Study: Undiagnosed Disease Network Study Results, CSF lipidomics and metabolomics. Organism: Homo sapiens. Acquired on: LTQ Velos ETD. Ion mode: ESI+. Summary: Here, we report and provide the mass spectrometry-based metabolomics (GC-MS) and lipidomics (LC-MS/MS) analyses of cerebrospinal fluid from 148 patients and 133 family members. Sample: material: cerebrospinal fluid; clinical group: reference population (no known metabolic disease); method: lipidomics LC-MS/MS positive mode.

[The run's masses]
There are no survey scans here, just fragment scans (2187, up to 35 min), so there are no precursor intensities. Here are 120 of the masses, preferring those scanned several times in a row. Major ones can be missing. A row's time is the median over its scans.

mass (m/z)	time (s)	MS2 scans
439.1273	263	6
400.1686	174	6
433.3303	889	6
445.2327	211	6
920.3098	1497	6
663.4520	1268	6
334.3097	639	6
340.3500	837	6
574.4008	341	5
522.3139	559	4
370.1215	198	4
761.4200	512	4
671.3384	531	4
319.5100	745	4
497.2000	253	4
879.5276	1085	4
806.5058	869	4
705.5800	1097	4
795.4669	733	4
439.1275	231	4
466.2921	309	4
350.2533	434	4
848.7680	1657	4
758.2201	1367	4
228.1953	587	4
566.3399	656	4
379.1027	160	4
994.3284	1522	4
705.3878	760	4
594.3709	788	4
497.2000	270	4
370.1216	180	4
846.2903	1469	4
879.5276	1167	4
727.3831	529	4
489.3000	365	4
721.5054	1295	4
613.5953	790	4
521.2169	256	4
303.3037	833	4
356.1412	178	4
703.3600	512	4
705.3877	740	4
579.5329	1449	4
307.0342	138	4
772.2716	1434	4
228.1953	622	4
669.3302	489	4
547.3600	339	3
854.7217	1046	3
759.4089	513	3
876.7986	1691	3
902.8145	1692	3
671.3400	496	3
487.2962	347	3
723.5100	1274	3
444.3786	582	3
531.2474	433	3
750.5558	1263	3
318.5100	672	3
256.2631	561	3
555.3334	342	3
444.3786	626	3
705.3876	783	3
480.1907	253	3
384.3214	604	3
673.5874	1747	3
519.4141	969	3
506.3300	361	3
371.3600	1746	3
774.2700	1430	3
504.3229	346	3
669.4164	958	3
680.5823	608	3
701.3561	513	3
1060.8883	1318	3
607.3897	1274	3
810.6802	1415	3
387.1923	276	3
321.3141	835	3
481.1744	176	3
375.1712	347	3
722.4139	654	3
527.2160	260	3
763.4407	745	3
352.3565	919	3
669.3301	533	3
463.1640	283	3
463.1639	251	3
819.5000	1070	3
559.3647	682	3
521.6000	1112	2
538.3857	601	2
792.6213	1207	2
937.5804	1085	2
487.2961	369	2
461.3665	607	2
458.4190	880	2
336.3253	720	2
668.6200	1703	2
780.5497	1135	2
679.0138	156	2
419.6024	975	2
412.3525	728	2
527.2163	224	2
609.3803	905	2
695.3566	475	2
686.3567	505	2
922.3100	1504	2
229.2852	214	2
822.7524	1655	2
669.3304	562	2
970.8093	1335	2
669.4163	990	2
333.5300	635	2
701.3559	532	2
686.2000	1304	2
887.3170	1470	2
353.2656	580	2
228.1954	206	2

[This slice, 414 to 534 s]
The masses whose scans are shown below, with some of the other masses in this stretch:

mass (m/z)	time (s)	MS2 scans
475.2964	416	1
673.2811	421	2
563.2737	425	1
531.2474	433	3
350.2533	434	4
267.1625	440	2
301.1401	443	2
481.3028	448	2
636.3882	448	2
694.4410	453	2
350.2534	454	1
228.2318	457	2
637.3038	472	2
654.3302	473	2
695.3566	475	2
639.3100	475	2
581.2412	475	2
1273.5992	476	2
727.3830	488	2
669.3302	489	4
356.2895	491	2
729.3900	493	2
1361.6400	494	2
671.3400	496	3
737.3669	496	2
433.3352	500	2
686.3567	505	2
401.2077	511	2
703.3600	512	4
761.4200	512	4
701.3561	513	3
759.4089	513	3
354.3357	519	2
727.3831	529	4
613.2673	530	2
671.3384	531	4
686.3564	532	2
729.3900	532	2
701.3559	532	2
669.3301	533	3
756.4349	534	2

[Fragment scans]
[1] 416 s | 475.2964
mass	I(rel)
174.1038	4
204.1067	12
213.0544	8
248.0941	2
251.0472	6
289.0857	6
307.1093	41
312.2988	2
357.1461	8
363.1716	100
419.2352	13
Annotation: C28H44O4P+; most likely C28H43O4P as [M+H]+. No structure assigned.
Chance of each structure for C28H43O4P [M+H]+: bis(2,4-ditert-butylphenyl) hydrogen phosphate, CC(C)(C)c1ccc(OP(=O)(O)Oc2ccc(C(C)(C)C)cc2C(C)(C)C)c(C(C)(C)C)c1: 45%; bis(3,5-ditert-butylphenyl) hydrogen phosphate, CC(C)(C)c1cc(OP(=O)(O)Oc2cc(C(C)(C)C)cc(C(C)(C)C)c2)cc(C(C)(C)C)c1: 7%; bis(2,6-ditert-butylphenyl) hydrogen phosphate, CC(C)(C)c1cccc(C(C)(C)C)c1OP(=O)(O)Oc1c(C(C)(C)C)cccc1C(C)(C)C: 6%; bis(3,5-ditert-butyl-4-hydroxyphenyl)phosphinic acid, CC(C)(C)c1cc(P(=O)(O)c2cc(C(C)(C)C)c(O)c(C(C)(C)C)c2)cc(C(C)(C)C)c1O: 4%; other: 38%
Peak formulas, by exact mass: 419.2352: C24H36O4P+ loss of C4H8; 363.1716: C20H28O4P+; 307.1093: C16H20O4P+; 251.0472: C12H12O4P+

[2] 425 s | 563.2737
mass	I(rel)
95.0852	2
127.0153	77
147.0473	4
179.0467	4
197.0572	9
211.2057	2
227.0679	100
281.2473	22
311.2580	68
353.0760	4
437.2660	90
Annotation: Tentative formulas, best first: C27H44N2NaO7S+, score 0.12. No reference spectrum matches.

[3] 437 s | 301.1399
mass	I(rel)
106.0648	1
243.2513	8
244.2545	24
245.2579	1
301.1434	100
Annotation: Composition C16H22NaO4+; not identified further. Another ion of the same compound would help confirm this.

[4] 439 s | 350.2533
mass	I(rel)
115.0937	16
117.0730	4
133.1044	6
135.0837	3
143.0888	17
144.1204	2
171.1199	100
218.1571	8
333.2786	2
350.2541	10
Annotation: Tentative formulas, best first: C18H40NOS2+, score 0.09. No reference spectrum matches.

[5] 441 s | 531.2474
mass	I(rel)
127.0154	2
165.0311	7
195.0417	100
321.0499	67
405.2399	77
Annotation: Tentative formulas, best first: C22H45O10P2+, score 0.16. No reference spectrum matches.

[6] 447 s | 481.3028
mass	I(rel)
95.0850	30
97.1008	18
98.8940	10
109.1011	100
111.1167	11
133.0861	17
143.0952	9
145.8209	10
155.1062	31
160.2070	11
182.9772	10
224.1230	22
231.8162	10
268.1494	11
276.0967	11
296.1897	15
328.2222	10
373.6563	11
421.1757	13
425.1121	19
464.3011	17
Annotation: By mass alone: 155.1062 C9H15O2+, 133.0861 C6H13O3+, 111.1167 C8H15+, 109.1011 C8H13+, 97.1008 C7H13+, 95.0850 C7H11+. Possible markers: 133.0861 (polyethylene glycol unit). Formula: undetermined. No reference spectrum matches.

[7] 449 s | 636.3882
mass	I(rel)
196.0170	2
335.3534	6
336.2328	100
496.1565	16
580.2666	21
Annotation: Tentative formulas, best first: C38H54NO7+, score 0.18. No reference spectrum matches.

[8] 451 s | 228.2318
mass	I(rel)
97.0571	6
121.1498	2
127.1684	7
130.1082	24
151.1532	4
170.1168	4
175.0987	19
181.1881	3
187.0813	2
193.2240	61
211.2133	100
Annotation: Tentative composition C14H30NO+. This scan alone may not settle the call. Much of the strong signal is not assigned to this ion.

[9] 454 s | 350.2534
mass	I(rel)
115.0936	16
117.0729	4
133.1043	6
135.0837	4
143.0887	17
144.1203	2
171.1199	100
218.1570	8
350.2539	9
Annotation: Tentative formulas, best first: C18H40NOS2+, score 0.09. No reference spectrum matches.

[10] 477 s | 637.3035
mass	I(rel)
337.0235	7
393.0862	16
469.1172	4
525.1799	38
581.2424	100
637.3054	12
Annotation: Tentative composition C33H51O8P2+. Another ion of the same compound would help confirm this.
Peak formulas, by exact mass: 637.3054: C33H51O8P2+ (precursor); 581.2424: C29H43O8P2+ loss of C4H8; 525.1799: C25H35O8P2+; 469.1172: C21H27O8P2+; 393.0862: C15H23O8P2+; 337.0235: C11H15O8P2+

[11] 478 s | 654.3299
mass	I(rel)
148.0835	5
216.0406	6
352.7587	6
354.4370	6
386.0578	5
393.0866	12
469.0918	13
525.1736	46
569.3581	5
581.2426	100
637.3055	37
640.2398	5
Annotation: Tentative composition C33H54NO8P2+.
Chance of each structure for C33H50O8P2 [M+NH4]+: CC(C)(C)c1ccc(OP2(=O)OCC3(CO2)COP(=O)(Oc2ccc(C(C)(C)C)cc2C(C)(C)C)OC3)c(C(C)(C)C)c1: 33%; other: 67%
Peak formulas, by exact mass: 637.3055: C33H51O8P2+ loss of NH3; 581.2426: C29H43O8P2+ loss of C4H11N; 393.0866: C15H23O8P2+

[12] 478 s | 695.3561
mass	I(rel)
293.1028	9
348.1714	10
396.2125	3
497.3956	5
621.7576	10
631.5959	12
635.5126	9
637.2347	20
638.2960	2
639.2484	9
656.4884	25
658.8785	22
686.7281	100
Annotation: Tentative composition C35H57N2O8P2+. Another ion of the same compound would help confirm this. Much of the strong signal is not assigned to this ion.

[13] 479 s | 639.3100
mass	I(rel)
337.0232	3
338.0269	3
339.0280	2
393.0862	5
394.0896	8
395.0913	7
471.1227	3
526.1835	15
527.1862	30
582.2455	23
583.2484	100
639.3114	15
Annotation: Mass differences fit C4H8 to 583.2484. Tentative formulas, best first: C31H47N2O12+, score 0.10. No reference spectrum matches.

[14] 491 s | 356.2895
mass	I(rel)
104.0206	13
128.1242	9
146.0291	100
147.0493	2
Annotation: Composition C19H38N3O3+; not identified further. This scan alone may not settle the call.

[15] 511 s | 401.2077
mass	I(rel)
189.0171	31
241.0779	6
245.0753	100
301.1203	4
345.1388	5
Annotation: Tentative composition C22H34KO4+. Another ion of the same compound would help confirm this. Much of the strong signal is not assigned to this ion.

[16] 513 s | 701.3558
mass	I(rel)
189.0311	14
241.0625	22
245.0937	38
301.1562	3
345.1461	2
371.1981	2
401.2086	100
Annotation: Tentative composition C35H59O10P2+.
Peak formulas, by exact mass: 401.2086: C20H34O6P+; 245.0937: C11H18O4P+; 241.0625: C11H14O4P+; 189.0311: C7H10O4P+

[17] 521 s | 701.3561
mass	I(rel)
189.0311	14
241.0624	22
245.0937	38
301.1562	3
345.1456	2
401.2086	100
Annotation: Tentative composition C35H59O10P2+.
Peak formulas, by exact mass: 401.2086: C20H34O6P+; 245.0937: C11H18O4P+; 241.0624: C11H14O4P+; 189.0311: C7H10O4P+

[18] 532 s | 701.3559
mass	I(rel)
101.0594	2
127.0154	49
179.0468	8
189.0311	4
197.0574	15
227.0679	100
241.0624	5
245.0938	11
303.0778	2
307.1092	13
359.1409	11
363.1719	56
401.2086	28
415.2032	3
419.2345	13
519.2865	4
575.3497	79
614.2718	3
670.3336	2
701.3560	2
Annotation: Tentative composition C35H59O10P2+.
Peak formulas, by exact mass: 701.3560: C35H59O10P2+ (precursor); 575.3497: C33H52O6P+; 419.2345: C24H36O4P+; 401.2086: C20H34O6P+; 363.1719: C20H28O4P+; 359.1409: C20H24O4P+; 307.1092: C16H20O4P+; 245.0938: C11H18O4P+; 241.0624: C11H14O4P+; 227.0679: C7H16O6P+; 197.0574: C6H14O5P+; 189.0311: C7H10O4P+; 179.0468: C6H12O4P+; 127.0154: C2H8O4P+

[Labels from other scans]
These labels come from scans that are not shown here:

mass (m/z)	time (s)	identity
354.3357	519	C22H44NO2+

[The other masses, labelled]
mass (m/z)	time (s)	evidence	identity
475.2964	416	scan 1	probably C28H43O4P [M+H]+
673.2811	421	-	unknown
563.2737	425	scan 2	unknown
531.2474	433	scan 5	unknown
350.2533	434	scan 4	unknown
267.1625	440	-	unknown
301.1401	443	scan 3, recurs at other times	probably C16H22NaO4+ (perhaps background, or a peak's tail)
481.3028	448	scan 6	unknown
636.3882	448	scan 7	unknown
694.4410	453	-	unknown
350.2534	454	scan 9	unknown
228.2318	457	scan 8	tentatively C14H30NO+ (the spectrum may be mixed)
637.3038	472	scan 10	tentatively C33H51O8P2+
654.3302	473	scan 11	tentatively C33H54NO8P2+
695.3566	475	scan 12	tentatively C35H57N2O8P2+ (the spectrum may be mixed)
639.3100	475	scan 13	unknown
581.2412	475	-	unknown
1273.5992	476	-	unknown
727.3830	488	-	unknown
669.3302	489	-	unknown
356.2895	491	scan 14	probably C19H38N3O3+
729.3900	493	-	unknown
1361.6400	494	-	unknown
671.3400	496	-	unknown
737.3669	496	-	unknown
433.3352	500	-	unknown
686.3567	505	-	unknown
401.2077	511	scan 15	tentatively C22H34KO4+ (the spectrum may be mixed)
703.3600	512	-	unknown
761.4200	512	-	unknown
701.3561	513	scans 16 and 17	tentatively C35H59O10P2+
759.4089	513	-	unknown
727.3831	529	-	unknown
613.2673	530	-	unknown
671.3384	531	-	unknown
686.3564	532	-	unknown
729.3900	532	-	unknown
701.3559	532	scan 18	tentatively C35H59O10P2+
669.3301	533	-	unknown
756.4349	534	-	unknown